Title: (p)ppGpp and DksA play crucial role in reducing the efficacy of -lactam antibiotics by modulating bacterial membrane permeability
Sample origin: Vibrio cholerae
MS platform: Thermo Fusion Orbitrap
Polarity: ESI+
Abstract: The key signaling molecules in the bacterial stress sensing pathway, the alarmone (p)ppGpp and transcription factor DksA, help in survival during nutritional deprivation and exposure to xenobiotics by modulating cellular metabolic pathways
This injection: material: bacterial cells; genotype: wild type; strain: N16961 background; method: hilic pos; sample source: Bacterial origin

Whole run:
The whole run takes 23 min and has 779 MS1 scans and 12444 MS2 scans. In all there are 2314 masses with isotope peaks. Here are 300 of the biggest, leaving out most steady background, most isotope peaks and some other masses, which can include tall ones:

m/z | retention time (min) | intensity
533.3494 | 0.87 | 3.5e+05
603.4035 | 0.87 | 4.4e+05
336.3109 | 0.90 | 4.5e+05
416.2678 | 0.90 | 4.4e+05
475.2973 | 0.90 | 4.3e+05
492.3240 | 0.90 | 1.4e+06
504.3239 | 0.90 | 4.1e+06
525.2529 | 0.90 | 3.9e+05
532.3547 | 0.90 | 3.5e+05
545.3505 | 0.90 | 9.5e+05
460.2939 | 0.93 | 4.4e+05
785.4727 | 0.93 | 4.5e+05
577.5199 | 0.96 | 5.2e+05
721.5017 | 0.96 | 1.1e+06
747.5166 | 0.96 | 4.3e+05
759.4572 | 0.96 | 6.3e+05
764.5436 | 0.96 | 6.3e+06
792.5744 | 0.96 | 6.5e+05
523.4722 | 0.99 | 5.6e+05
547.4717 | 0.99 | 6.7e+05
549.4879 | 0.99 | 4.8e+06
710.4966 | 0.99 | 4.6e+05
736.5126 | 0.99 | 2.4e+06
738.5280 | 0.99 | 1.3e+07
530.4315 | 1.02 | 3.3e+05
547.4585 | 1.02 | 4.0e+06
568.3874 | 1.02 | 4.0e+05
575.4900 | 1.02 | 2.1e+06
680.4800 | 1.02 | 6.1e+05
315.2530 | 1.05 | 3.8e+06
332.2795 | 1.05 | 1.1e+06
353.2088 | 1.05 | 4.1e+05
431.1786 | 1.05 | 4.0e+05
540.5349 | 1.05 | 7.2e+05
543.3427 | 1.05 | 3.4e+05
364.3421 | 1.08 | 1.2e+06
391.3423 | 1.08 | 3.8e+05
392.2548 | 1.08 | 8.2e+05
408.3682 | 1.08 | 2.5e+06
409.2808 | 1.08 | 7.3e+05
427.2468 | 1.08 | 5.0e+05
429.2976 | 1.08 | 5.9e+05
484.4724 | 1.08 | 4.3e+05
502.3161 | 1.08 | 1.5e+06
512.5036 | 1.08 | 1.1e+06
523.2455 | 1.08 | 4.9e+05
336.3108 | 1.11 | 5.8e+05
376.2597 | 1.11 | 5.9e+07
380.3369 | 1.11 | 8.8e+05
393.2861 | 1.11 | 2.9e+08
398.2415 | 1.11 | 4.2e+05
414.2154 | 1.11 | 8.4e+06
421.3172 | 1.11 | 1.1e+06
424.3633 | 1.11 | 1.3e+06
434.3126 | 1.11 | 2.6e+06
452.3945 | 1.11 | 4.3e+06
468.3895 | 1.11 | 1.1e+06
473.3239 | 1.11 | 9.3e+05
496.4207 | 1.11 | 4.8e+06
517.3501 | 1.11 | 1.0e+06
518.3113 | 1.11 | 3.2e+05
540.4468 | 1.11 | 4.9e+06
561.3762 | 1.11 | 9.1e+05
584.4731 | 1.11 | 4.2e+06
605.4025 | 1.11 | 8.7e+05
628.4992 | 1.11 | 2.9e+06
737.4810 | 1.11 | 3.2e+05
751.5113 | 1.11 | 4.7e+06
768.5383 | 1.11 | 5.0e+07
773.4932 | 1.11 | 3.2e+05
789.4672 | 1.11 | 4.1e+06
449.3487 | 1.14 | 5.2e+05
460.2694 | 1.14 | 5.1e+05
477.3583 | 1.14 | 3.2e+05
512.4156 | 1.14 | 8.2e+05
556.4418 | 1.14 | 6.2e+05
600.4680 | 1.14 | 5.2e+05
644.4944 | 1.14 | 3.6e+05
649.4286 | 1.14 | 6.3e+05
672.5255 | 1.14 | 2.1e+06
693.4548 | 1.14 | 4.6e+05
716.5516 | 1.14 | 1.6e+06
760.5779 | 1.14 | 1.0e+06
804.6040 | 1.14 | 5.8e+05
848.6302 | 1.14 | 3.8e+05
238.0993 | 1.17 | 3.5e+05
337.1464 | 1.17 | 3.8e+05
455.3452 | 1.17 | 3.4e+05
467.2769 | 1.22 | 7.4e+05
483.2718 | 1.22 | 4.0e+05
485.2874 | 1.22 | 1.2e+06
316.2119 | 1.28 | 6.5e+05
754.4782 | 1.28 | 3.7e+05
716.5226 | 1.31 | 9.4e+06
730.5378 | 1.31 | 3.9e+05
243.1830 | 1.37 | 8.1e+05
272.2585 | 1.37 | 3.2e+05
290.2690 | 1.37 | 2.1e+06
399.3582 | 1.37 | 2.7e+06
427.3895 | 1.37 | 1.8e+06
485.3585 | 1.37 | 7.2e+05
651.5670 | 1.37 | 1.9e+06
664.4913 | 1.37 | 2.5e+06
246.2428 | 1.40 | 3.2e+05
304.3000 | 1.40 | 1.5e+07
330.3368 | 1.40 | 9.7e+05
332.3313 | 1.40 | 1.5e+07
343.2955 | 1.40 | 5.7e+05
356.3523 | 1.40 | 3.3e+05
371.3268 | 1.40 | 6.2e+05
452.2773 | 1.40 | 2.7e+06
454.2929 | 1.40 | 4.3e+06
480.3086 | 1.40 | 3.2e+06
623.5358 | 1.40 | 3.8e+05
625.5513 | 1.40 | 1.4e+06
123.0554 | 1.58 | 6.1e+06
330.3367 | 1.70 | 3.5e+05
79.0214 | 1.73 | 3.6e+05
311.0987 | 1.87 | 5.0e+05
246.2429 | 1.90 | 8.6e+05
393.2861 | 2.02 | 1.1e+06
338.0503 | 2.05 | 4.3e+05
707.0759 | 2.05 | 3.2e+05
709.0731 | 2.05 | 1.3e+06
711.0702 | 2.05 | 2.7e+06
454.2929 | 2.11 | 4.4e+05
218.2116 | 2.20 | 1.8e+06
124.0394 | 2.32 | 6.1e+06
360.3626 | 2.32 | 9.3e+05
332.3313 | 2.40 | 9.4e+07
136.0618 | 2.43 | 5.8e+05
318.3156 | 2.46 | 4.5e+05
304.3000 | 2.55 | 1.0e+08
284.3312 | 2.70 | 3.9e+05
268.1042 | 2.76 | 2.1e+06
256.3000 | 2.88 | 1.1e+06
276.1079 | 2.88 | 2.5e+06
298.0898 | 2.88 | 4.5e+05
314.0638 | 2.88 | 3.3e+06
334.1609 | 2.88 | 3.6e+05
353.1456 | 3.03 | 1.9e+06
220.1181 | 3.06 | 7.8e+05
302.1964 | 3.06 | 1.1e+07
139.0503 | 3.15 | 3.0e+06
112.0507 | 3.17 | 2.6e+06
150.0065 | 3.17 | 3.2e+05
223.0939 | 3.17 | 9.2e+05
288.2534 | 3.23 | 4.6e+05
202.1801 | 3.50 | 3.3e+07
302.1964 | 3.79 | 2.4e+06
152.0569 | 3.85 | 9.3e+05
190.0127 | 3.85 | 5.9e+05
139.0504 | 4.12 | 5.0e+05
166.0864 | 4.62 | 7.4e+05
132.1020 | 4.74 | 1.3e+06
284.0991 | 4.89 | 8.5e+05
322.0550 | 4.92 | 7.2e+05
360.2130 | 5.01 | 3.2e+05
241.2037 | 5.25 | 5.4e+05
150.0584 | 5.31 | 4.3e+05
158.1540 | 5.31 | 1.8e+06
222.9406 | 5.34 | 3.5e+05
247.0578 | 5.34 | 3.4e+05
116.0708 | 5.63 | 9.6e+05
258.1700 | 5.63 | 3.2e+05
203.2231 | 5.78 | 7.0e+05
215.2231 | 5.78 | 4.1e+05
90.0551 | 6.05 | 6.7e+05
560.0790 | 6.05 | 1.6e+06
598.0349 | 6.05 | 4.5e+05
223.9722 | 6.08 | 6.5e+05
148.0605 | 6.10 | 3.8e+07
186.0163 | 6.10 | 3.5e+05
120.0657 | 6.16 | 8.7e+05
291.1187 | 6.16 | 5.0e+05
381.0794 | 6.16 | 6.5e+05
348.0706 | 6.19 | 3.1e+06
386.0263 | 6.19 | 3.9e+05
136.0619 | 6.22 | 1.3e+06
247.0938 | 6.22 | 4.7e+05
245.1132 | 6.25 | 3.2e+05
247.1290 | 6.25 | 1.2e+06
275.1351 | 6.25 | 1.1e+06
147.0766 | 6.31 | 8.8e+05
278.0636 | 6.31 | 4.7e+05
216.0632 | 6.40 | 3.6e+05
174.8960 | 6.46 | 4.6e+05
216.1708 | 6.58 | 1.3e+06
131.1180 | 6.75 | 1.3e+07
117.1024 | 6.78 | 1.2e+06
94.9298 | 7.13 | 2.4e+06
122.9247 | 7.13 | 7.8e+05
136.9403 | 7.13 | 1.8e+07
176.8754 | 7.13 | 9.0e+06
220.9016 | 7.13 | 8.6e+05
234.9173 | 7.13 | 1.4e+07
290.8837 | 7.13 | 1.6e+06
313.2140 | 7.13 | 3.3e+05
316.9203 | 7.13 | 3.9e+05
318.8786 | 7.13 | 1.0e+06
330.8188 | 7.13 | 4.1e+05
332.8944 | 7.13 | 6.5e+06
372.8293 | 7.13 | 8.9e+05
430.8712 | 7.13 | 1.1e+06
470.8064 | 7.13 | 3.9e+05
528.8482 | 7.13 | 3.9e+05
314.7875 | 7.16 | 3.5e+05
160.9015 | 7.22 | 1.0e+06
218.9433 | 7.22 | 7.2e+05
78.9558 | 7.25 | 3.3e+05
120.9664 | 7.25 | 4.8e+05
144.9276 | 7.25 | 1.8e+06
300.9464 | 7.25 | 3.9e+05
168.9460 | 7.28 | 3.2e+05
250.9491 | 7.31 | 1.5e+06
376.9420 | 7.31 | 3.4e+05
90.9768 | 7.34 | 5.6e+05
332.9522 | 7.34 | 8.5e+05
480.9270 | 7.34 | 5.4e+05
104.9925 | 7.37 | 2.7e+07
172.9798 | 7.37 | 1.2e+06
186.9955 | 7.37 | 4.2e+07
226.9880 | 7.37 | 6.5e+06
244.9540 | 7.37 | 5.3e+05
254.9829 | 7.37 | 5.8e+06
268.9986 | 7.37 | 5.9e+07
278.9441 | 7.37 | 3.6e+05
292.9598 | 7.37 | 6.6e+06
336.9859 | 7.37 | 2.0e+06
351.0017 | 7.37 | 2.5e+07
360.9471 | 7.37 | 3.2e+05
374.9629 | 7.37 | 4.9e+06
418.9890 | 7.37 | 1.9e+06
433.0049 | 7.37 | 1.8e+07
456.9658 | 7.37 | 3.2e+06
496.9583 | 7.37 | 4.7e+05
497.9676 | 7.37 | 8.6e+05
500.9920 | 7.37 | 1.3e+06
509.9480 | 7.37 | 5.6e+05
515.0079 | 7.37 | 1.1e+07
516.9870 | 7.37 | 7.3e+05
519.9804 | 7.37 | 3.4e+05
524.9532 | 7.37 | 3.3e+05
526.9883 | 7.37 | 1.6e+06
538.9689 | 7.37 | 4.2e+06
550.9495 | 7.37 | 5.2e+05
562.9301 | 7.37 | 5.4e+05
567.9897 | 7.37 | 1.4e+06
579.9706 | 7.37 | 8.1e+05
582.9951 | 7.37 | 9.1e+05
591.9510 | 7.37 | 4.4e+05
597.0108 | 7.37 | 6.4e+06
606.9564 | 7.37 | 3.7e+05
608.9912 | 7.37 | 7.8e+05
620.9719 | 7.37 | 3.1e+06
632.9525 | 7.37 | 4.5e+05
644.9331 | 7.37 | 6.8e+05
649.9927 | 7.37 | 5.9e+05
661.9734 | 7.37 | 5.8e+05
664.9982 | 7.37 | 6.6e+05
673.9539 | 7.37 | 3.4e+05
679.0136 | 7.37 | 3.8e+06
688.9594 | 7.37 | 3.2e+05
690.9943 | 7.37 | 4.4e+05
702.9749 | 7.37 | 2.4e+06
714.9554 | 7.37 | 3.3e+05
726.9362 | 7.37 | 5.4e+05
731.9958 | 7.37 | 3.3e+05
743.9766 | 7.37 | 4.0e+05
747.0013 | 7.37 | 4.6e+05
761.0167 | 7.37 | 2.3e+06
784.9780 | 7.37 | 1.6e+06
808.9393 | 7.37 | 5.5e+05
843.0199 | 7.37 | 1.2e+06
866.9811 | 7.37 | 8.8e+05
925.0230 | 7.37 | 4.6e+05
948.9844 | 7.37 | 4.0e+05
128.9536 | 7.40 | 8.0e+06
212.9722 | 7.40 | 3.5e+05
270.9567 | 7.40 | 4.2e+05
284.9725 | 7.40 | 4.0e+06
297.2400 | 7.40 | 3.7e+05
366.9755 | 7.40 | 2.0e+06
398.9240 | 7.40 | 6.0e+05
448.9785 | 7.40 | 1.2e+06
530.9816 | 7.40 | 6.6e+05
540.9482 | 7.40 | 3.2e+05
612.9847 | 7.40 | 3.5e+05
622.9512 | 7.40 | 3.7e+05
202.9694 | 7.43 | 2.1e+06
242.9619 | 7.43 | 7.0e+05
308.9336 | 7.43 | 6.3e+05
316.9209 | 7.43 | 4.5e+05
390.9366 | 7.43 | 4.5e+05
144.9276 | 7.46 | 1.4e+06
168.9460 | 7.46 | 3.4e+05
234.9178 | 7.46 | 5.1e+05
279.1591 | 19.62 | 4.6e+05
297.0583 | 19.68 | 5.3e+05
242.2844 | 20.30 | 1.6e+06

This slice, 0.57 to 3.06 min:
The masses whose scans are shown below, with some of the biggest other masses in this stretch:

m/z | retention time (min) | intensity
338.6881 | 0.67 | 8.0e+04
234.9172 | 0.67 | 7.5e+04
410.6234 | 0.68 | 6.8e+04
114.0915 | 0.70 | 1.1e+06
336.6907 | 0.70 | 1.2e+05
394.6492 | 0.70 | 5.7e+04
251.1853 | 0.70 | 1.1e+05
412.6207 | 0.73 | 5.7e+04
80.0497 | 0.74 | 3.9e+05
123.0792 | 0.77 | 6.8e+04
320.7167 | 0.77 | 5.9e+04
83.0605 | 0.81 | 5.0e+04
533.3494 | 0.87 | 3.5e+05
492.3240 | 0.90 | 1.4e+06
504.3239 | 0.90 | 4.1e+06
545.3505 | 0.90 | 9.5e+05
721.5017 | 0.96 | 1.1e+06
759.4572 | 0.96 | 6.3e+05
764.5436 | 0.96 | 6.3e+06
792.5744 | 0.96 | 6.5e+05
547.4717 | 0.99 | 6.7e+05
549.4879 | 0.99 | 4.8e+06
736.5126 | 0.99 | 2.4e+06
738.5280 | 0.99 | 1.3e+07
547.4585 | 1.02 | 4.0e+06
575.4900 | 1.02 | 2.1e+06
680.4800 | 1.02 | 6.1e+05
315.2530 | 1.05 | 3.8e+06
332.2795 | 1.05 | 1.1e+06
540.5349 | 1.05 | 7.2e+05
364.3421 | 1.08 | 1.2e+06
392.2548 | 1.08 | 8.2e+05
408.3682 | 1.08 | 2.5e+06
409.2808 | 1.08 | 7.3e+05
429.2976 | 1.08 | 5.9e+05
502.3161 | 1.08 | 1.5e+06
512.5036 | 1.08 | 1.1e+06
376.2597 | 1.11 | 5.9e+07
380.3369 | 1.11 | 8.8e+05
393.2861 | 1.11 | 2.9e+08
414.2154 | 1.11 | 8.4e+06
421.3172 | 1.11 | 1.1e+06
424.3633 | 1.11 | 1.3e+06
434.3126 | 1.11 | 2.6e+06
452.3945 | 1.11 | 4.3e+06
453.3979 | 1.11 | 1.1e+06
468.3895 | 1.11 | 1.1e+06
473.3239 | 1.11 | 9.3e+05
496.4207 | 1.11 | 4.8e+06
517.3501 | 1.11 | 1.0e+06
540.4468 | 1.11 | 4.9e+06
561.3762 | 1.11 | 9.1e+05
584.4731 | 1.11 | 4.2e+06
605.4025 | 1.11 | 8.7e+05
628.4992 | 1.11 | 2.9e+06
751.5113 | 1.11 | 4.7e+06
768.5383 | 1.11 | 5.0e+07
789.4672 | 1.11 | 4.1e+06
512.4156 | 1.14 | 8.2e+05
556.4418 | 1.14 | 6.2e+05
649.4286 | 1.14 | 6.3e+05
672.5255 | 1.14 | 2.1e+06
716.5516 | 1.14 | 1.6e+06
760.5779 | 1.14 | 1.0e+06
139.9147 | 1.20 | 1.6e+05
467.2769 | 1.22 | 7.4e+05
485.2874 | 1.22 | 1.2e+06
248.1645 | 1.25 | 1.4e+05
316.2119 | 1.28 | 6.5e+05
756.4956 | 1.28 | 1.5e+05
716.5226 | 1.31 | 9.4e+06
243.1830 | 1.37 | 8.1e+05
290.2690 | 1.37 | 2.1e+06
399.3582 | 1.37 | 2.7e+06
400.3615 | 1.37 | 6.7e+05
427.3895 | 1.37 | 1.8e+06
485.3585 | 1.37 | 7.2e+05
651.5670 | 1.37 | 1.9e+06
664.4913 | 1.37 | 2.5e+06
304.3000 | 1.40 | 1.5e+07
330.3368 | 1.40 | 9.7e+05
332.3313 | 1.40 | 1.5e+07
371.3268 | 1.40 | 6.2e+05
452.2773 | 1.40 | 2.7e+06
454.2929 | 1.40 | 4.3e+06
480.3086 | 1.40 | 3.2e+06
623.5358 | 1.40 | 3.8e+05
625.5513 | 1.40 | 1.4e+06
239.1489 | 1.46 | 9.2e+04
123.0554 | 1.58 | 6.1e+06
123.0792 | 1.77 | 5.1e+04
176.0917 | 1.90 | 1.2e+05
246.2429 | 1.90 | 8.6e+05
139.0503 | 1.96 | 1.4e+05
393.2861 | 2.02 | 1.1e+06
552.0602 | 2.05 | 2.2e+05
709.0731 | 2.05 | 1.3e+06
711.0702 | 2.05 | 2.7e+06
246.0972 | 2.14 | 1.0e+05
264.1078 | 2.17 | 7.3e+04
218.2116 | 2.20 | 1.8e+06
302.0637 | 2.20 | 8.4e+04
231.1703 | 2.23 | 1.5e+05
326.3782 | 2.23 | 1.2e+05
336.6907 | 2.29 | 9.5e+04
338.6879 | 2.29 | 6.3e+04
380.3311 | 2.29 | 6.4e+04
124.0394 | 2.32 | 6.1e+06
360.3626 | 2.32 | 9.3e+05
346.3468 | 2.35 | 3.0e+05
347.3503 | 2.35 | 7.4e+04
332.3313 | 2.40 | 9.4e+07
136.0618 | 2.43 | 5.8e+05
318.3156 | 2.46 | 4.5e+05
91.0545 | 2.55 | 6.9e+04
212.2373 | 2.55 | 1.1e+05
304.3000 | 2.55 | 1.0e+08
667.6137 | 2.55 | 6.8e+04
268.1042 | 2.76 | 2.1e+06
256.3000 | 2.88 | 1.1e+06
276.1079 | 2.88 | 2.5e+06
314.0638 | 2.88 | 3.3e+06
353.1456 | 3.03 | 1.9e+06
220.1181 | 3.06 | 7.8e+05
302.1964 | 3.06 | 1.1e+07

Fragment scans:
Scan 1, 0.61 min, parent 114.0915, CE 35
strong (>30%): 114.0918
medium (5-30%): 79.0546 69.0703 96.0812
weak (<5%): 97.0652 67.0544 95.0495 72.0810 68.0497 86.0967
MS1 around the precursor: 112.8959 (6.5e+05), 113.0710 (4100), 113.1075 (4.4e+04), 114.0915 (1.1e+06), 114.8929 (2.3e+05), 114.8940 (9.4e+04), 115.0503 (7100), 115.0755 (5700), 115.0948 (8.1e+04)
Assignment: The ion is C6H12NO+. Estimated probability 1.00.
Peaks: m/z 114.0918 precursor | m/z 97.0652 C6H9O+ (NH3 lost) | m/z 96.0812 C6H10N+ (H2O lost) | m/z 86.0967 C5H12N+ (CO lost) | m/z 79.0546 C6H7+ (H2O + NH3 lost) | m/z 72.0810 C4H10N+ (C2H2O lost) | m/z 69.0703 C5H9+ (CH3NO lost) | m/z 68.0497 C4H6N+ (C2H6O lost) | m/z 67.0544 C5H7+ (CH5NO lost)

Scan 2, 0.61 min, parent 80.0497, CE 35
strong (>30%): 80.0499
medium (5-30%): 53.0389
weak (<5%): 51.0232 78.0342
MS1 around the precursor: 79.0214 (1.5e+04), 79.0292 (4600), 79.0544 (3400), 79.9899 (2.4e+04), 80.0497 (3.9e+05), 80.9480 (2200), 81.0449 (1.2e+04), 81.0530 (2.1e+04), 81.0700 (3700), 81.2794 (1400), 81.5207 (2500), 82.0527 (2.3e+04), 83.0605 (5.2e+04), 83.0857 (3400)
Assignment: The ion is C5H6N+. Estimated probability 1.00.
Peaks: m/z 80.0499 precursor | m/z 53.0389 C4H5+ (HCN lost) | m/z 51.0232 C4H3+ (CH3N lost)

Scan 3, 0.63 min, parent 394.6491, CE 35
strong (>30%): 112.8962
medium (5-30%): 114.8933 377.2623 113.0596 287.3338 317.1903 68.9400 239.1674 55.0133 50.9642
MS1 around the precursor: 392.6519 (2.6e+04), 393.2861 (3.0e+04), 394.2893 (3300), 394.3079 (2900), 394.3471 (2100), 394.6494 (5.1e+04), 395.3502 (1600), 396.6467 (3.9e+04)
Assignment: Likely inorganic or metal-containing ion. A better scan would help confirm this. Estimated probability 0.78.

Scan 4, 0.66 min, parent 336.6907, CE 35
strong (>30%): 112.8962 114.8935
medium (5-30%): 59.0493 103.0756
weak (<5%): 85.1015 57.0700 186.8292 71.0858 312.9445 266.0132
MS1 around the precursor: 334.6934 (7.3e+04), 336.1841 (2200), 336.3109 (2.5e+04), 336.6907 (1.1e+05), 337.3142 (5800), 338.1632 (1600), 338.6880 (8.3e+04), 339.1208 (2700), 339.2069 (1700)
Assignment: Likely inorganic or metal-containing ion. Estimated probability 0.80.

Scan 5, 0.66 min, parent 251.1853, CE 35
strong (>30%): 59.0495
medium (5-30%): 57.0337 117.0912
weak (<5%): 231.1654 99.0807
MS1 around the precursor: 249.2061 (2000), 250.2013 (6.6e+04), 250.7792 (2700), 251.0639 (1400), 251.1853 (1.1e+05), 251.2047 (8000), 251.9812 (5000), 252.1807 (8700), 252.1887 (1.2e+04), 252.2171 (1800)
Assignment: Tentatively Tetrapropylene glycol, CC(O)COC(C)COC(C)COC(C)CO or a related isomer (C12H26O5, [M+H]+). Estimated probability 0.51. Class: Organooxygen compounds.
Peaks: m/z 117.0912 C6H13O2+ | m/z 99.0807 C6H11O+ | m/z 59.0495 C3H7O+ | m/z 57.0337 C3H5O+
Candidates for C12H26O5 [M+H]+, with the chance of each: Tetrapropylene glycol, CC(O)COC(C)COC(C)COC(C)CO: 32% | CC(O)COCC(C)OC(C)COCC(C)O: 7% | 1-[2-[2-(2-hydroxypropoxy)propoxy]propoxy]propan-2-ol, CC(O)COCC(C)OCC(C)OCC(C)O: 6% | 3-[3-[3-(3-hydroxypropoxy)propoxy]propoxy]propan-1-ol, OCCCOCCCOCCCOCCCO: 4% | not listed: 51%

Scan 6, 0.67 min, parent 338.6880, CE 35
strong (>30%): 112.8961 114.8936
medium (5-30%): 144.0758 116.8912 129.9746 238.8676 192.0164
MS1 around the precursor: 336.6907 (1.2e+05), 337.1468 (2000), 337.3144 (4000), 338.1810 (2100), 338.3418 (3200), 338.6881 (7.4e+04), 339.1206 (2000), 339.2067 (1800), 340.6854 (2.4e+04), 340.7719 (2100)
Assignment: Likely inorganic or metal-containing ion. A better scan would help confirm this. Estimated probability 0.78.

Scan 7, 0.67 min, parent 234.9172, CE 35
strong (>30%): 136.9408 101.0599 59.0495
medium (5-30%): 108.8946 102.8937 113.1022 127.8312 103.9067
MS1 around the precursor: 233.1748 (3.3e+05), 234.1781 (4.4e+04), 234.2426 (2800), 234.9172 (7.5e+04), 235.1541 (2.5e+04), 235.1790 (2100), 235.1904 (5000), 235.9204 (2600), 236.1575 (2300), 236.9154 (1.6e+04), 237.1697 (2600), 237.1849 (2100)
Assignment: Mass differences fit H3PO4 to 136.9408. Formula: undetermined. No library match. The spectrum may be mixed.

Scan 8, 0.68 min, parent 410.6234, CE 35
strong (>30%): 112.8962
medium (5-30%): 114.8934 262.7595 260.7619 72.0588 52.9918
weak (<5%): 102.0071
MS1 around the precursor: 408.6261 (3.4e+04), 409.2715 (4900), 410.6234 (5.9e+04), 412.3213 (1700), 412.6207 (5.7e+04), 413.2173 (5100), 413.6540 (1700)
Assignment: Likely inorganic or metal-containing ion. A better scan would help confirm this. Estimated probability 0.78.

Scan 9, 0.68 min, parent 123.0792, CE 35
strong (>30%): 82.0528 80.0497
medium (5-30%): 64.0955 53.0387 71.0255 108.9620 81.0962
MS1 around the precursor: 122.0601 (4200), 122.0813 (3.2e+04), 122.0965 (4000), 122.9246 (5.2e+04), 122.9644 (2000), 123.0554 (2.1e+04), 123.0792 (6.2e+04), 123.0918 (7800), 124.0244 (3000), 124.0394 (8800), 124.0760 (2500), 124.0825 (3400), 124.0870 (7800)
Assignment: Fragments with one fitting formula: 80.0497 C5H6N+, 53.0387 C4H5+. Formula: undetermined. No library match. The spectrum may be mixed.

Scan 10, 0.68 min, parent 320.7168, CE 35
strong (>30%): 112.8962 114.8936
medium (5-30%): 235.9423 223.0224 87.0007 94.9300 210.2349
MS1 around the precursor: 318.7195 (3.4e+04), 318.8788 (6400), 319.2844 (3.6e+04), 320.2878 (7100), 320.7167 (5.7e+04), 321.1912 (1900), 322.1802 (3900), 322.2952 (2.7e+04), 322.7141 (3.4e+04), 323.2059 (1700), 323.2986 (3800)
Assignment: Likely inorganic or metal-containing ion. A better scan would help confirm this. Estimated probability 0.78.

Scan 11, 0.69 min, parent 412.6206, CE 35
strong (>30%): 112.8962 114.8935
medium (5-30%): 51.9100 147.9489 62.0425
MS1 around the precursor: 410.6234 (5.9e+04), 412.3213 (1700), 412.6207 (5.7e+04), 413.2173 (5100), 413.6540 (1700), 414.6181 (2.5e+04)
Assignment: Likely inorganic or metal-containing ion. Estimated probability 0.65.

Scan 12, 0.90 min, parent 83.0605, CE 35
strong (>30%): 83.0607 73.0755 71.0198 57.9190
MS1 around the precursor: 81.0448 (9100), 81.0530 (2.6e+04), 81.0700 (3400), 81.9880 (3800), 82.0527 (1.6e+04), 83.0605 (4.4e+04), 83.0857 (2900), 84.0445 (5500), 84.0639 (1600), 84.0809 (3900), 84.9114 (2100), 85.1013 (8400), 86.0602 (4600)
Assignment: Best ion formula, uncertain: C4H7N2+. Some main peaks are unassigned, so the spectrum may be mixed.

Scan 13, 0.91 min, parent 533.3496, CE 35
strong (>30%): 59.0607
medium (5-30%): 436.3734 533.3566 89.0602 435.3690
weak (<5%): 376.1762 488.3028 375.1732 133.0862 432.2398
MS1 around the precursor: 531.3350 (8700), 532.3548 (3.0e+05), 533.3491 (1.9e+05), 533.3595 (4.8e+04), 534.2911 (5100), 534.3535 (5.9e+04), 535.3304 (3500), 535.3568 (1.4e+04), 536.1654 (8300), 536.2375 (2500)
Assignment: The ion is C30H50N2O4P+. Another ion of the same compound would help confirm this. Estimated probability 0.91.
Peaks: m/z 533.3566 precursor | m/z 59.0607 C2H7N2+

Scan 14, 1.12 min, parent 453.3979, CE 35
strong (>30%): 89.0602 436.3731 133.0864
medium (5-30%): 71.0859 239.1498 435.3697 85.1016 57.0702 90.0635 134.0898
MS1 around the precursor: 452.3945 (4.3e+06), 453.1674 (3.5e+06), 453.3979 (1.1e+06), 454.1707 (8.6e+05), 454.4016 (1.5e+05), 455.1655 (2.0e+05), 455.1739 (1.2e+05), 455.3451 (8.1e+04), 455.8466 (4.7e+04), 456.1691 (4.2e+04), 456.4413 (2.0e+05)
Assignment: Tentatively CCCCCCCCCCCCCCOCCOCCOCCOCCOCCO or a related isomer (C24H50O6, [M+NH4]+). What was isolated is the M+1 isotope of that ion. Estimated probability 0.50. The spectrum may be mixed.

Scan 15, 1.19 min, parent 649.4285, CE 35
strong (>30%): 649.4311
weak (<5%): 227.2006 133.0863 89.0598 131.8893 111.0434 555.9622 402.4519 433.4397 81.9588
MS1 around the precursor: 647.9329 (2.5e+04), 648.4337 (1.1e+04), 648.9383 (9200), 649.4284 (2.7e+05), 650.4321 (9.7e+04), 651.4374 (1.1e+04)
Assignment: The ion is C32H66KO10+. Another ion of the same compound would help confirm this.

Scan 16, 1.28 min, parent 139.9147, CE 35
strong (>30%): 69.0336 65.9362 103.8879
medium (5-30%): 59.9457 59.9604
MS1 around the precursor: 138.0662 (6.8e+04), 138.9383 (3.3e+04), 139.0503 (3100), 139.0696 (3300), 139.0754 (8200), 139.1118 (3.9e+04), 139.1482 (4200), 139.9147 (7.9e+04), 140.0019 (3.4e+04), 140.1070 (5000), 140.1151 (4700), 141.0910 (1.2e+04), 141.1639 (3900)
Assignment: Likely inorganic or metal-containing ion. Estimated probability 0.65.

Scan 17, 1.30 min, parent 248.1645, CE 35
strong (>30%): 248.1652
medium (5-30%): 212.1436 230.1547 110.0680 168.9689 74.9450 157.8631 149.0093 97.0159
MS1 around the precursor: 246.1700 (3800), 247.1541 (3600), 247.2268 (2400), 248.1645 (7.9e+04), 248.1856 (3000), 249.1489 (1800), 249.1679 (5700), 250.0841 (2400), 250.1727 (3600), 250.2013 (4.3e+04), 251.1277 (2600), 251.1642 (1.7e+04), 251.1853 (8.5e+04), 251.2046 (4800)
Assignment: Best ion formula, uncertain: C15H22NO2+. Estimated probability 0.72.
Peaks: m/z 248.1652 precursor | m/z 230.1547 C15H20NO+ (H2O lost) | m/z 212.1436 C15H18N+ (2 H2O lost) | m/z 97.0159 C4H3NO2+•

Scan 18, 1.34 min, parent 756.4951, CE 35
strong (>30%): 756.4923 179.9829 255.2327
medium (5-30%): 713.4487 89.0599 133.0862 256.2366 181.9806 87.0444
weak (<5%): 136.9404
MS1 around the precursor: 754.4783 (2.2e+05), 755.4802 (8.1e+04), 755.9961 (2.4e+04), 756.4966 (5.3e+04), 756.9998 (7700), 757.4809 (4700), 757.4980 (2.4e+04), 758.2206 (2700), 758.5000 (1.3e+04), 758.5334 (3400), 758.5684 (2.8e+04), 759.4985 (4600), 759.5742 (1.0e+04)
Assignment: Fragments with one fitting formula: 133.0862 C6H13O3+, 89.0599 C4H9O2+, 87.0444 C4H7O2+. Possible markers: 133.0862 (polyethylene glycol unit), 89.0599 (polyethylene glycol unit). Formula: undetermined. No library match.

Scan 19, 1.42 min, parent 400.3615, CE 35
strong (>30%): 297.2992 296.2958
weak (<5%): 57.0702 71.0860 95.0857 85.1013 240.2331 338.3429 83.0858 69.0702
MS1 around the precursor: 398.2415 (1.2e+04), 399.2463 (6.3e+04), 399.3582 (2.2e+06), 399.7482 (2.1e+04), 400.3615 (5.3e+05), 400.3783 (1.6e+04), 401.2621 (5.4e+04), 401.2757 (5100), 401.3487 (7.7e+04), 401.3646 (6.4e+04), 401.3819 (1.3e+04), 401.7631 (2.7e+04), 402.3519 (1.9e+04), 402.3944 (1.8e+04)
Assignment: Best ion formula, uncertain: C23H47N2O3+. What was isolated is the M+1 isotope of that ion.

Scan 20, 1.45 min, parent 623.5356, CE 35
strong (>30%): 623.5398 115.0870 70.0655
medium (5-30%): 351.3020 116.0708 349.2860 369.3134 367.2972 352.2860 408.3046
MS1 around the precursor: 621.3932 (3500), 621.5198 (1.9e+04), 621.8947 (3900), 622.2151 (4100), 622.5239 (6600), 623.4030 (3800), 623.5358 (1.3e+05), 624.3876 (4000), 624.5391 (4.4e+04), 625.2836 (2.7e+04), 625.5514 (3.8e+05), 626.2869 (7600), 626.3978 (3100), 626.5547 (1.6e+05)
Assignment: Ion C37H71N2O5+, likely [M+H]+ of C37H70N2O5; structure open. Estimated probability 0.90.
Peaks: m/z 623.5398 precursor | m/z 369.3134 C21H41N2O3+ | m/z 367.2972 C21H39N2O3+ | m/z 352.2860 C21H38NO3+ | m/z 351.3020 C21H39N2O2+ | m/z 349.2860 C21H37N2O2+ | m/z 116.0708 C5H10NO2+ | m/z 115.0870 C5H11N2O+ | m/z 70.0655 C4H8N+

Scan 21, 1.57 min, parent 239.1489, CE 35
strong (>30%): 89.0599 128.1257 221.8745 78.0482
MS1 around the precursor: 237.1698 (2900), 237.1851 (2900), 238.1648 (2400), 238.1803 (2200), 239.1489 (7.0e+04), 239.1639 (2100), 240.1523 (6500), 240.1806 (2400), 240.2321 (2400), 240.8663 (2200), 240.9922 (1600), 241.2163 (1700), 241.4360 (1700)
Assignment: Tentatively pentaethylene glycol, OCCOCCOCCOCCOCCO (C10H22O6, [M+H]+). Some main peaks are unassigned, so the spectrum may be mixed.

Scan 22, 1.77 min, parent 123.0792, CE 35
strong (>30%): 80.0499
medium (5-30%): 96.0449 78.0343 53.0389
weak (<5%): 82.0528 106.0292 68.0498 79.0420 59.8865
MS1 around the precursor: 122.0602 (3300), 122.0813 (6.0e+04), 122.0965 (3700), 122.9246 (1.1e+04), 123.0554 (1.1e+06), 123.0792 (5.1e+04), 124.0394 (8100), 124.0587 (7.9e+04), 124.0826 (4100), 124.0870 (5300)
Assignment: Fragments with one fitting formula: 80.0499 C5H6N+, 78.0343 C5H4N+, 53.0389 C4H5+. Formula: undetermined. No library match. The spectrum may be mixed.

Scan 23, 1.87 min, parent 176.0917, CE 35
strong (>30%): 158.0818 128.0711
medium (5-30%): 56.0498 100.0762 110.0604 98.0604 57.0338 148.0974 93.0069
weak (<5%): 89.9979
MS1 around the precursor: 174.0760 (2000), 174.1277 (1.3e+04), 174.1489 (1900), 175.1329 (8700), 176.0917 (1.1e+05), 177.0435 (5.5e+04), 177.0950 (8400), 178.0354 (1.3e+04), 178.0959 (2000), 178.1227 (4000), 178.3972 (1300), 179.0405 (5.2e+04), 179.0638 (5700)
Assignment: Ion C7H14NO4+, likely [M+H]+ of C7H13NO4; structure open. Estimated probability 0.93.
Peaks: m/z 158.0818 C7H12NO3+ (H2O lost) | m/z 148.0974 C6H14NO3+ (CO lost) | m/z 128.0711 C6H10NO2+ (CH4O2 lost) | m/z 110.0604 C6H8NO+ | m/z 100.0762 C5H10NO+ (C2H4O3 lost) | m/z 98.0604 C5H8NO+ (C2H6O3 lost) | m/z 57.0338 C3H5O+ | m/z 56.0498 C3H6N+

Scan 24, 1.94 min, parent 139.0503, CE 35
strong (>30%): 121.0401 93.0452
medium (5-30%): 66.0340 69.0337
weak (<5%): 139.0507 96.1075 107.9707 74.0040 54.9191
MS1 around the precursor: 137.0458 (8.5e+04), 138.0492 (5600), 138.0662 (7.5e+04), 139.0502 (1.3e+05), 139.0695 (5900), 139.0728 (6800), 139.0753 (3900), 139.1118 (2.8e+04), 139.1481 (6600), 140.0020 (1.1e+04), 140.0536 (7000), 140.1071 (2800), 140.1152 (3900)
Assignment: [M+H]+ of C6H6N2O2, probably Urocanic acid, O=C(O)C=Cc1cnc[nH]1. Estimated probability 0.78. Class: Azoles.
Peaks: m/z 139.0507 precursor | m/z 121.0401 C6H5N2O+ (H2O lost) | m/z 93.0452 C5H5N2+ (CH2O2 lost) | m/z 69.0337 C4H5O+ (C2H2N2O lost) | m/z 66.0340 C4H4N+ (C2H3NO2 lost)
Candidates for C6H6N2O2 [M+H]+, with the chance of each: Urocanic acid, O=C(O)C=Cc1cnc[nH]1: 78% | not listed: 22%

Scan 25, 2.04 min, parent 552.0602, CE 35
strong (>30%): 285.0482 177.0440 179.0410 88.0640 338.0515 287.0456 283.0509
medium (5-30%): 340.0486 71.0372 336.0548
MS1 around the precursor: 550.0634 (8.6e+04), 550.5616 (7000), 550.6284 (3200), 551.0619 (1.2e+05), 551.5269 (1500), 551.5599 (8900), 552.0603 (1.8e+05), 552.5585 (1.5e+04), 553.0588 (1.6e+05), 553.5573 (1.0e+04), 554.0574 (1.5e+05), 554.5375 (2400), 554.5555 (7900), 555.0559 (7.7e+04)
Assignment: Formula: undetermined. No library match.

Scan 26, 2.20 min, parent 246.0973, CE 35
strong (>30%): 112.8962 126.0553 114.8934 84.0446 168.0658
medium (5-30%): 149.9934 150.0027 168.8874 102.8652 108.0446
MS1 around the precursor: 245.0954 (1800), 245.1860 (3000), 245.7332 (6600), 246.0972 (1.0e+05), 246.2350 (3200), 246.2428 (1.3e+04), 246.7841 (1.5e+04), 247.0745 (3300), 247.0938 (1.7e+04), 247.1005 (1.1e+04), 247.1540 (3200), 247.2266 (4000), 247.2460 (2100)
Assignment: Mass differences fit C6H10O5 to 84.0446. Fragments with one fitting formula: 168.0658 C8H10NO3+, 126.0553 C6H8NO2+, 108.0446 C6H6NO+, 84.0446 C4H6NO+. Possible markers: 84.0446 (glutamate or glutamine fragment). Formula: undetermined. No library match.

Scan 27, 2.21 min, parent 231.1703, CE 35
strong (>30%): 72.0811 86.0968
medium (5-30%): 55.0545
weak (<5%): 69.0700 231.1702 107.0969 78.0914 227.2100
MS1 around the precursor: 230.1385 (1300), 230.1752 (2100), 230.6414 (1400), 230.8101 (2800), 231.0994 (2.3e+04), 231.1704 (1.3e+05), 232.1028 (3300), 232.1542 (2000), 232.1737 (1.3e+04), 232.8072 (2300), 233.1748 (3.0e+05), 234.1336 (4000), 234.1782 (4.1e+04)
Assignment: Ion C11H23N2O3+, likely [M+H]+ of C11H22N2O3; structure open. Estimated probability 0.95. Class: Carboxylic acids and derivatives.
Peaks: m/z 231.1702 precursor | m/z 86.0968 C5H12N+ | m/z 72.0811 C4H10N+ | m/z 69.0700 C5H9+ | m/z 55.0545 C4H7+
Candidates for C11H22N2O3 [M+H]+, with the chance of each: Valylleucine, CC(C)CC(NC(=O)C(N)C(C)C)C(=O)O: 13% | ValylIsoleucine, CCC(C)C(NC(=O)C(N)C(C)C)C(=O)O: 9% | not listed: 78%

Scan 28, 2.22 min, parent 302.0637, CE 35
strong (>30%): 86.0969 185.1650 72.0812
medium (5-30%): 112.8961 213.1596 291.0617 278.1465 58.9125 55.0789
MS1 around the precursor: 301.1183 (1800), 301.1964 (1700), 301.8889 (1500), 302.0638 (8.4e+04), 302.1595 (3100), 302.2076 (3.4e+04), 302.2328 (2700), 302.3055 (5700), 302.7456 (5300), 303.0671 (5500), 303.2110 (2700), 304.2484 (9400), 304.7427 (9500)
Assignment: Fragments with one fitting formula: 86.0969 C5H12N+, 72.0812 C4H10N+. Possible markers: 86.0969 (leucine or isoleucine immonium). Formula: undetermined. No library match.

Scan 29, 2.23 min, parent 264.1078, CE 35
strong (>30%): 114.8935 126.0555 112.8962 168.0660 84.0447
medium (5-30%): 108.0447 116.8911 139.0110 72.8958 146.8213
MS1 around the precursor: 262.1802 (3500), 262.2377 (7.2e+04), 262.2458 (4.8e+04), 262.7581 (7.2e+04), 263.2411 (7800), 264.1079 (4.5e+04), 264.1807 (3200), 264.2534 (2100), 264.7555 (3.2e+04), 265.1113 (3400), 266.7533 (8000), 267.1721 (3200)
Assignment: Mass differences fit C6H12O6 to 84.0447. Fragments with one fitting formula: 126.0555 C6H8NO2+, 84.0447 C4H6NO+. Possible markers: 84.0447 (glutamate or glutamine fragment). Formula: undetermined. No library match.

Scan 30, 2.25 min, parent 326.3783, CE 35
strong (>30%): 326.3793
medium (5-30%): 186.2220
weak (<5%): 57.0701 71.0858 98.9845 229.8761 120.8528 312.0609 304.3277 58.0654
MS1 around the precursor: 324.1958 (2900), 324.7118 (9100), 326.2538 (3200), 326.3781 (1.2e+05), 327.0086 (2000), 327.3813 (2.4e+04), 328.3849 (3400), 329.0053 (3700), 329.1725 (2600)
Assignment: The ion is C22H48N+.

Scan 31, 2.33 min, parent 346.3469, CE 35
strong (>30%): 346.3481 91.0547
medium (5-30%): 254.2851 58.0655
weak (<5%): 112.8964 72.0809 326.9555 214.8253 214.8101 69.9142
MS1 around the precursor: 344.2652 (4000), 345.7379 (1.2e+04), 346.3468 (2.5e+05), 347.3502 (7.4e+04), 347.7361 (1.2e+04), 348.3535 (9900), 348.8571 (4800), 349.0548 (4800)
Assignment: The ion is C24H44N+. Estimated probability 1.00. Class: Benzene and substituted derivatives.
Peaks: m/z 346.3481 precursor | m/z 254.2851 C17H36N+ (C7H8 lost) | m/z 91.0547 C7H7+ | m/z 72.0809 C4H10N+ | m/z 58.0655 C3H8N+

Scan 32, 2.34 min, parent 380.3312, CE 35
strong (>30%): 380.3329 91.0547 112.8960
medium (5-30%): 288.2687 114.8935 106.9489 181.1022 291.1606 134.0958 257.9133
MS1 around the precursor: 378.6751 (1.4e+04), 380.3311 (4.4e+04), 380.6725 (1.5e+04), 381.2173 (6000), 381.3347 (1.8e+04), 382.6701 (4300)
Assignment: Best ion formula, uncertain: C27H42N+.

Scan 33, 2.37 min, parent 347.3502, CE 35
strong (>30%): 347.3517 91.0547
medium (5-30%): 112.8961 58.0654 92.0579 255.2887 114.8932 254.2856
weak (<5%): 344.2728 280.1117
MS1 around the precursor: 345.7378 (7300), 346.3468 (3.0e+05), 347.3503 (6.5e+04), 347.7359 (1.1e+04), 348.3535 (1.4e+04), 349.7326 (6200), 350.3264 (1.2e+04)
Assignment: Tentatively benzyl-dimethyl-pentadecylazanium, CCCCCCCCCCCCCCC[N+](C)(C)Cc1ccccc1 or a related isomer (C24H44N, [M]+). What was isolated is the M+1 isotope of that ion. Estimated probability 0.70.

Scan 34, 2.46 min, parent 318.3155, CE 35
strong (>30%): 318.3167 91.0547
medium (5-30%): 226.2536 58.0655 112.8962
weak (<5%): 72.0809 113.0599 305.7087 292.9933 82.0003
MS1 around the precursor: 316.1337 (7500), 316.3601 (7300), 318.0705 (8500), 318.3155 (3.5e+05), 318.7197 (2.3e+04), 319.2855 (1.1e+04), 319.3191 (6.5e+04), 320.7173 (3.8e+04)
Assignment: The ion is C22H40N+. Estimated probability 1.00.
Peaks: m/z 318.3167 precursor | m/z 226.2536 C15H32N+ (C7H8 lost) | m/z 91.0547 C7H7+ | m/z 58.0655 C3H8N+

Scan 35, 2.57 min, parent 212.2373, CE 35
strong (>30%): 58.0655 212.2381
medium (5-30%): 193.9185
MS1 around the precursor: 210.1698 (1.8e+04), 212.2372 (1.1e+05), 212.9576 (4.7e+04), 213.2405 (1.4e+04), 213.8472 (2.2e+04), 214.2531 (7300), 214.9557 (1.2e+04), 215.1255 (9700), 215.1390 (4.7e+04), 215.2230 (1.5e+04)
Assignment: The ion is C14H30N+. A better scan would help confirm this. Estimated probability 0.98.
Peaks: m/z 212.2381 precursor | m/z 58.0655 C3H8N+
Candidates for C14H29N [M+H]+, with the chance of each: 1-dodecylaziridine, CCCCCCCCCCCCN1CC1: 21% | not listed: 79%

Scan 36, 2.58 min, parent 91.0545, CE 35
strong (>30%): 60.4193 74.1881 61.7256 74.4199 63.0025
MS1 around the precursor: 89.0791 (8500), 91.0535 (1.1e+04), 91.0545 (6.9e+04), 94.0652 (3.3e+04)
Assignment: The ion is C7H7+. Possibly formed in the source. Some main peaks are unassigned, so the spectrum may be mixed.

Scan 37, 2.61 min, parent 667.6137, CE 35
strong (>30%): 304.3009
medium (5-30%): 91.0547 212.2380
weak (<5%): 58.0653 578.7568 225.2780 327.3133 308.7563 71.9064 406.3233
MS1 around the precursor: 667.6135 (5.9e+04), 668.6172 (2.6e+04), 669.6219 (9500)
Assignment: Ranked ion formulas (unconfirmed): C44H79N2O2+ 0.70. If C44H79N2O2+: assigned ions: 304.3009 C21H38N+, 212.2380 C14H30N+, 91.0547 C7H7+. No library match.

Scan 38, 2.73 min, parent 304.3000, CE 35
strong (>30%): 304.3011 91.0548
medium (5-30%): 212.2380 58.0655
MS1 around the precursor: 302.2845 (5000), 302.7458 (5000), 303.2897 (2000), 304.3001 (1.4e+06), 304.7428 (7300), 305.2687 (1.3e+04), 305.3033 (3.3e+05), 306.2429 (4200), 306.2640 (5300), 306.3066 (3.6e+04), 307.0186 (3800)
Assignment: Benzododecinium, CCCCCCCCCCCC[N+](C)(C)Cc1ccccc1 or a close isomer (C21H38N, [M]+). Estimated probability 0.97.
Peaks: m/z 304.3011 precursor | m/z 212.2380 C14H30N+ (C7H8 lost) | m/z 91.0548 C7H7+ | m/z 58.0655 C3H8N+

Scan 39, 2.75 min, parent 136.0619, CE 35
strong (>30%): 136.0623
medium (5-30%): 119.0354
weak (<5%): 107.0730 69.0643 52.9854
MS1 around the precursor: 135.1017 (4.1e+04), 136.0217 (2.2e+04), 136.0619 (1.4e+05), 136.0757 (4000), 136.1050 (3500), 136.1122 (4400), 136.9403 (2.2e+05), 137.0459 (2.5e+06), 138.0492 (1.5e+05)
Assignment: The ion is C5H6N5+. Estimated probability 1.00.
Peaks: m/z 136.0623 precursor | m/z 119.0354 C5H3N4+ (NH3 lost)

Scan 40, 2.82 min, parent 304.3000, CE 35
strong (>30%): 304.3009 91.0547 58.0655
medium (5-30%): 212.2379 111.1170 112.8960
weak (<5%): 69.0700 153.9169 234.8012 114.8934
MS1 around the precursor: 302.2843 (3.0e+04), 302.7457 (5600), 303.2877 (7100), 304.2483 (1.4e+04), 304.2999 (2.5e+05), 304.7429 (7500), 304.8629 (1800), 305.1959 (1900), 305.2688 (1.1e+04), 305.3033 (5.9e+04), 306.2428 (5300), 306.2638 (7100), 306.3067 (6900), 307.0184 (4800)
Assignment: The ion is C21H38N+. Estimated probability 1.00.
Peaks: m/z 304.3009 precursor | m/z 212.2379 C14H30N+ (C7H8 lost) | m/z 111.1170 C8H15+ | m/z 91.0547 C7H7+ | m/z 69.0700 C5H9+ | m/z 58.0655 C3H8N+

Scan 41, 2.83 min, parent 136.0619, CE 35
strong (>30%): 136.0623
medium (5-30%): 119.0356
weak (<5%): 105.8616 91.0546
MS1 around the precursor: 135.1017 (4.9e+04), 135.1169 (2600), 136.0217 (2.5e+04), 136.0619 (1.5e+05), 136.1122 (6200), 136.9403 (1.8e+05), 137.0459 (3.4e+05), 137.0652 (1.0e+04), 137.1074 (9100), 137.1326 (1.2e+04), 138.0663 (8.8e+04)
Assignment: The ion is C5H6N5+. Estimated probability 1.00.
Peaks: m/z 136.0623 precursor | m/z 119.0356 C5H3N4+ (NH3 lost)

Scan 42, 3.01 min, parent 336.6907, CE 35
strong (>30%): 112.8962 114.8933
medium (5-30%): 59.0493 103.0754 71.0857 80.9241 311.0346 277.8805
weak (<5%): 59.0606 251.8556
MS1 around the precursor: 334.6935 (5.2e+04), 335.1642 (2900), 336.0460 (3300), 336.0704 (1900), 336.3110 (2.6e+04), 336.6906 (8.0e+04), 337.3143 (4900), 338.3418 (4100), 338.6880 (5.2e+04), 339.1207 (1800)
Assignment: Likely inorganic or metal-containing ion. Estimated probability 0.80.

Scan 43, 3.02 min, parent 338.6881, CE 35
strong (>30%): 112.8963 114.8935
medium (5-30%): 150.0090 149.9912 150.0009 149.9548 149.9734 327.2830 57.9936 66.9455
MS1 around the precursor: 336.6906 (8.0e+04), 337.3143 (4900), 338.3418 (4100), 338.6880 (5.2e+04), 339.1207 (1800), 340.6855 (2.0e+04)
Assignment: Likely inorganic or metal-containing ion. Estimated probability 0.80.

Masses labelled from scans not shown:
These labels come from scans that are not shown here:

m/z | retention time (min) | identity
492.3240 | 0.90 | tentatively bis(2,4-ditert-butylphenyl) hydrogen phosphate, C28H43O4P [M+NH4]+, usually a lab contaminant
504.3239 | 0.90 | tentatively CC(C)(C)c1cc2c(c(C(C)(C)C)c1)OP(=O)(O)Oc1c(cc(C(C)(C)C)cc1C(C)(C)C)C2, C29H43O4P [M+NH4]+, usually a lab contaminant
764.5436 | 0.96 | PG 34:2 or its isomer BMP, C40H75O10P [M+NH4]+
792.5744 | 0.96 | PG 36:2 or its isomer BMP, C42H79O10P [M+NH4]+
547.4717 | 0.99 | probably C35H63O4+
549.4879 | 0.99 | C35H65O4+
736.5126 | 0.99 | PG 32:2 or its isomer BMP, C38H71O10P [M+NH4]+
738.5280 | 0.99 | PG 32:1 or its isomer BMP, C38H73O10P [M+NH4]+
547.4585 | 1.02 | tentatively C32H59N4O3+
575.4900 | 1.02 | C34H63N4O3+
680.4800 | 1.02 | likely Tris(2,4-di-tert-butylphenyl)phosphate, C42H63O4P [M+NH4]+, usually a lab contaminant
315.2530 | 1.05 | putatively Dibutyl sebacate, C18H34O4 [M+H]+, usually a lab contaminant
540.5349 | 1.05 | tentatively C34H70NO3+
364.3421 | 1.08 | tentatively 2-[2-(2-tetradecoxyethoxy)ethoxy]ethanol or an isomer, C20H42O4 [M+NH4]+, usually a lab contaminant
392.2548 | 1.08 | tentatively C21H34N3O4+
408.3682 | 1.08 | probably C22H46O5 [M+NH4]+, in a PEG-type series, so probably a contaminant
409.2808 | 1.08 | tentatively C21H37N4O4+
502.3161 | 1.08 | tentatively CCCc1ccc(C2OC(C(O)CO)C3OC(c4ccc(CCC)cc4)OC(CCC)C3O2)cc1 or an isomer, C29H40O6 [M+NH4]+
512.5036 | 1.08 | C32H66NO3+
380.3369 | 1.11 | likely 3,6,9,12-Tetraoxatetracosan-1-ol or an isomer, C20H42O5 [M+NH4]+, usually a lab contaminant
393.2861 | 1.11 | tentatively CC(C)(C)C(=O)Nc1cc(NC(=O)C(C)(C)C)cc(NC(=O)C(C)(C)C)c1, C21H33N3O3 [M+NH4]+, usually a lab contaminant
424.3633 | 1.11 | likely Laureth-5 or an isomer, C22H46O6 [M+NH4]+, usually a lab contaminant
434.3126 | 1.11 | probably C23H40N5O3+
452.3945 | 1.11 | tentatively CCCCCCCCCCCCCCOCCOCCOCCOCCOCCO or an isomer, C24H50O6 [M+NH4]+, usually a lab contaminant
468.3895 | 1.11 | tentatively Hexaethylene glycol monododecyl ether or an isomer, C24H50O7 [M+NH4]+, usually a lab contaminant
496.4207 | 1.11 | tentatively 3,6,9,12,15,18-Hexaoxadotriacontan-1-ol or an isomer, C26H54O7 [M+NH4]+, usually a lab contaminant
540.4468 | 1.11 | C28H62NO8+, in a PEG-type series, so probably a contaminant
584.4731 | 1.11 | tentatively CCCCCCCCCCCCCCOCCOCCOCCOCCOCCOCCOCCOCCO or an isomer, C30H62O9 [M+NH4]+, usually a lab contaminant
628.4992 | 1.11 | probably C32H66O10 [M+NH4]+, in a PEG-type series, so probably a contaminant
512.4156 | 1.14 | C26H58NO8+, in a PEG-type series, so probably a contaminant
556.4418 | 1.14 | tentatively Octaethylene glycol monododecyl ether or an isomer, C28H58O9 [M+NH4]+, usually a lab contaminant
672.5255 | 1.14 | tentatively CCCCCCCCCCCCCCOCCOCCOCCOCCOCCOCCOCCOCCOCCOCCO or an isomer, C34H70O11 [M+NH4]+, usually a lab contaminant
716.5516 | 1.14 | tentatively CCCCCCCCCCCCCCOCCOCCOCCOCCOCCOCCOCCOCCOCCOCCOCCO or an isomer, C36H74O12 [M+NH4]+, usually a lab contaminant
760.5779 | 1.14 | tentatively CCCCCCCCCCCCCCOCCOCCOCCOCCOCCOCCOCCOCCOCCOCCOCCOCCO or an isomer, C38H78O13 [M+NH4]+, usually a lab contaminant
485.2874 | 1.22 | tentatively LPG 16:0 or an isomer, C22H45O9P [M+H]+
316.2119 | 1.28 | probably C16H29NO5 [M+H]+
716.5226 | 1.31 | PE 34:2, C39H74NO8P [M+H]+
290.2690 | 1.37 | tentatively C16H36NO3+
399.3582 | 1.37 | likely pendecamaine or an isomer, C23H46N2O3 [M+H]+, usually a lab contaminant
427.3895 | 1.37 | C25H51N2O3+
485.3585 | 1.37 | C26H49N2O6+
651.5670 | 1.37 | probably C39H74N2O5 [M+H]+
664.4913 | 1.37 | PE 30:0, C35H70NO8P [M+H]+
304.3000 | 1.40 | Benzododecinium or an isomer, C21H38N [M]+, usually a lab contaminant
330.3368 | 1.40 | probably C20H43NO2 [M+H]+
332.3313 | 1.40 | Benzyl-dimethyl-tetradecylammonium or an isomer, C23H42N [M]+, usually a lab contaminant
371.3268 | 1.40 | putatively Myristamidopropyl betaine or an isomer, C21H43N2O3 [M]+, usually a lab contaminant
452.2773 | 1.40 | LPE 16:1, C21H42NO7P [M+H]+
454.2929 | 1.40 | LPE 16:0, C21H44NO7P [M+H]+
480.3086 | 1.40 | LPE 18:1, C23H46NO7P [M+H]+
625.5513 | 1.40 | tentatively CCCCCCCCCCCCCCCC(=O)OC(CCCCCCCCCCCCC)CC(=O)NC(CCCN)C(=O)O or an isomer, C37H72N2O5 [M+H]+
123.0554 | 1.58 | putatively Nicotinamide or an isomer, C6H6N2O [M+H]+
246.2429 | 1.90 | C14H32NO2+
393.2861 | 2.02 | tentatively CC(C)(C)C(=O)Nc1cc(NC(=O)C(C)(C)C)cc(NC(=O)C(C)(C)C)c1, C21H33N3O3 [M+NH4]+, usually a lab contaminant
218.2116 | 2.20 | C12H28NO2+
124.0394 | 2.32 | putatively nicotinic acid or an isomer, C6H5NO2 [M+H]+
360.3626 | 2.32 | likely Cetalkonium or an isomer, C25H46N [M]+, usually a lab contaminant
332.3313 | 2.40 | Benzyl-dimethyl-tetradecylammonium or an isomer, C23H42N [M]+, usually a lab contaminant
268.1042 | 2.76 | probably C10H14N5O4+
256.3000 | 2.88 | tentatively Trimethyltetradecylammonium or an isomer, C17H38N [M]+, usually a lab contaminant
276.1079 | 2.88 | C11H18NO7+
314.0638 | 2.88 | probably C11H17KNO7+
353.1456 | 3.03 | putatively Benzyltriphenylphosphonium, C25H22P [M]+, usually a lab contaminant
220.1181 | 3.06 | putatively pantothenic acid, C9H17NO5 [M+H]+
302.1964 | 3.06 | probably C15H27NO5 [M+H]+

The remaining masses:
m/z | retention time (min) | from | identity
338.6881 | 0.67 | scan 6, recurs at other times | probably an inorganic or metal-containing ion (perhaps background, or a peak's tail)
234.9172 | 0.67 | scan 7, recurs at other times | not assigned (perhaps background, or a peak's tail)
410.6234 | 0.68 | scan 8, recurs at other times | probably an inorganic or metal-containing ion (perhaps background, or a peak's tail)
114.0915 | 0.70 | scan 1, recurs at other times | C6H12NO+ (perhaps background, or a peak's tail)
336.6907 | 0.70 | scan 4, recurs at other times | probably an inorganic or metal-containing ion (perhaps background, or a peak's tail)
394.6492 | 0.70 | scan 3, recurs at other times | probably an inorganic or metal-containing ion (perhaps background, or a peak's tail)
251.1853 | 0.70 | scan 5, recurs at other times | tentatively Tetrapropylene glycol or an isomer, C12H26O5 [M+H]+, usually a lab contaminant (perhaps background, or a peak's tail)
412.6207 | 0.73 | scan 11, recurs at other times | probably an inorganic or metal-containing ion (perhaps background, or a peak's tail)
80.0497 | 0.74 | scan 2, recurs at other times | C5H6N+ (perhaps background, or a peak's tail)
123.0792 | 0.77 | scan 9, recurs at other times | not assigned (perhaps background, or a peak's tail)
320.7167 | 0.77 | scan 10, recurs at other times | probably an inorganic or metal-containing ion (perhaps background, or a peak's tail)
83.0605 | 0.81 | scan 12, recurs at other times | tentatively C4H7N2+ (the spectrum may be mixed) (perhaps background, or a peak's tail)
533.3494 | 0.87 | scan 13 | probably C30H50N2O4P+
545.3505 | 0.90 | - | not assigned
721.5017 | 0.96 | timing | probably [M+H]+ of the molecule that gives 738.5280 (PG 32:1 or its isomer BMP)
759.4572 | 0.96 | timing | probably [M+K]+ of the molecule that gives 738.5280 (PG 32:1 or its isomer BMP)
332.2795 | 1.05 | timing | probably [M+NH4]+ of the molecule that gives 315.2530 (putatively Dibutyl sebacate), usually a lab contaminant
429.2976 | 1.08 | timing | probably [M+K]+ of the molecule that gives 408.3682 (C22H46O5), in a PEG-type series, so probably a contaminant
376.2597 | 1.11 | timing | probably [M+H]+ of the molecule that gives 393.2861 (C21H33N3O3), usually a lab contaminant
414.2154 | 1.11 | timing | probably [M+K]+ of the molecule that gives 393.2861 (C21H33N3O3), usually a lab contaminant
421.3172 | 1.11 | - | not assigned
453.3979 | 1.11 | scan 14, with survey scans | probably an isotope peak of 452.3945
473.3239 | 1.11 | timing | probably [M+K]+ of the molecule that gives 452.3945 (tentatively CCCCCCCCCCCCCCOCCOCCOCCOCCOCCO or an isomer), usually a lab contaminant
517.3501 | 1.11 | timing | probably [M+K]+ of the molecule that gives 496.4207 (tentatively 3,6,9,12,15,18-Hexaoxadotriacontan-1-ol or an isomer), usually a lab contaminant
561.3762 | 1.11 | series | likely a PEG-type polymer or detergent, in a series 44.026 Da apart in neutral mass
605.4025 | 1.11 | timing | probably [M+K]+ of the molecule that gives 584.4731 (tentatively CCCCCCCCCCCCCCOCCOCCOCCOCCOCCOCCOCCOCCO or an isomer), usually a lab contaminant
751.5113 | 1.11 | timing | probably [2M+H]+ of the molecule that gives 393.2861 (C21H33N3O3), usually a lab contaminant
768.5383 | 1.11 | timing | probably [2M+NH4]+ of the molecule that gives 393.2861 (C21H33N3O3), usually a lab contaminant
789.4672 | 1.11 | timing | probably [2M+K]+ of the molecule that gives 393.2861 (C21H33N3O3), usually a lab contaminant
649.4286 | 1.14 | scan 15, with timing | probably [M+K]+ of the molecule that gives 628.4992 (C32H66O10), in a PEG-type series, so probably a contaminant
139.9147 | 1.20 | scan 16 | probably an inorganic or metal-containing ion
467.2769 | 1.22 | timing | probably [M+H-H2O]+ of the molecule that gives 485.2874 (tentatively LPG 16:0 or an isomer)
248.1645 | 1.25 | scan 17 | tentatively C15H22NO2+
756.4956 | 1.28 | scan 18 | not assigned
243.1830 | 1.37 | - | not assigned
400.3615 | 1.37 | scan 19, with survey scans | probably an isotope peak of 399.3582
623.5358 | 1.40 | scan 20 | probably C37H70N2O5 [M+H]+
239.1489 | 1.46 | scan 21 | tentatively pentaethylene glycol, C10H22O6 [M+H]+ (the spectrum may be mixed), usually a lab contaminant
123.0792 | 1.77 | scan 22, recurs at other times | not assigned (perhaps background, or a peak's tail)
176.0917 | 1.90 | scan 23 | probably C7H13NO4 [M+H]+
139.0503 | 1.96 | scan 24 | likely Urocanic acid, C6H6N2O2 [M+H]+
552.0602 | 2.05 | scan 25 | not assigned
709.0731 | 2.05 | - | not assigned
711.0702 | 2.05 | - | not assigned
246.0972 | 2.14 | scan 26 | not assigned
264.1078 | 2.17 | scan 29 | not assigned
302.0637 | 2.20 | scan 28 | not assigned
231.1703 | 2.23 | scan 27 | probably C11H22N2O3 [M+H]+
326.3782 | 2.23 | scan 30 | probably C22H48N+
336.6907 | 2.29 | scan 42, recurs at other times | probably an inorganic or metal-containing ion (perhaps background, or a peak's tail)
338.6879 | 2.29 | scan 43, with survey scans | probably an isotope peak of 336.6907
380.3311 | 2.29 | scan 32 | tentatively C27H42N+
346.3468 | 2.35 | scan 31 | C24H44N+
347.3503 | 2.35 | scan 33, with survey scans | probably an isotope peak of 346.3468
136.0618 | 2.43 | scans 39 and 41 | C5H6N5+
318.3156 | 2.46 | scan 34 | C22H40N+
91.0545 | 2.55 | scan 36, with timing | C7H7+, probably an in-source fragment of the molecule that gives 304.3000 (Benzododecinium or an isomer), usually a lab contaminant
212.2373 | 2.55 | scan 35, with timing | C14H30N+, probably an in-source fragment of the molecule that gives 304.3000 (Benzododecinium or an isomer), usually a lab contaminant
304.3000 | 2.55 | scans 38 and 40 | Benzododecinium or an isomer, C21H38N [M]+, usually a lab contaminant
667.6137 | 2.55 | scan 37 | not assigned

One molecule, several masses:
- At 0.99 min, 3 masses probably come from one molecule, PG 32:1 or its isomer BMP (C38H73O10P): 738.5280 [M+NH4]+, 721.5017 [M+H]+ and 759.4572 [M+K]+.
- At 1.05 min, 2 masses probably come from one molecule, putatively Dibutyl sebacate (C18H34O4), usually a lab contaminant: 315.2530 [M+H]+ and 332.2795 [M+NH4]+.
- At 1.08 min, 2 masses probably come from one molecule, C22H46O5, in a PEG-type series, so probably a contaminant: 408.3682 [M+NH4]+ and 429.2976 [M+K]+.
- At 1.11 min, 6 masses probably come from one molecule, tentatively CC(C)(C)C(=O)Nc1cc(NC(=O)C(C)(C)C)cc(NC(=O)C(C)(C)C)c1 (C21H33N3O3), usually a lab contaminant: 393.2861 [M+NH4]+, 376.2597 [M+H]+, 414.2154 [M+K]+, 751.5113 [2M+H]+, 768.5383 [2M+NH4]+ and 789.4672 [2M+K]+.
- At 1.11 min, 2 masses probably come from one molecule, tentatively 3,6,9,12,15,18-Hexaoxadotriacontan-1-ol or an isomer (C26H54O7), usually a lab contaminant: 496.4207 [M+NH4]+ and 517.3501 [M+K]+.
- At 1.11 min, 2 masses probably come from one molecule, tentatively CCCCCCCCCCCCCCOCCOCCOCCOCCOCCO or an isomer (C24H50O6), usually a lab contaminant: 452.3945 [M+NH4]+ and 473.3239 [M+K]+.
- At 1.11 min, 2 masses probably come from one molecule, tentatively CCCCCCCCCCCCCCOCCOCCOCCOCCOCCOCCOCCOCCO or an isomer (C30H62O9), usually a lab contaminant: 584.4731 [M+NH4]+ and 605.4025 [M+K]+.
- At 1.11 min, 2 masses probably come from one molecule, C32H66O10, in a PEG-type series, so probably a contaminant: 628.4992 [M+NH4]+ and 649.4286 [M+K]+.
- At 1.22 min, 2 masses probably come from one molecule, tentatively LPG 16:0 or an isomer (C22H45O9P): 485.2874 [M+H]+ and 467.2769 [M+H-H2O]+.
- At 2.55 min, 3 masses probably come from one molecule, Benzododecinium or an isomer (C21H38N), usually a lab contaminant: 304.3000 [M]+, 91.0545 fragment and 212.2373 fragment.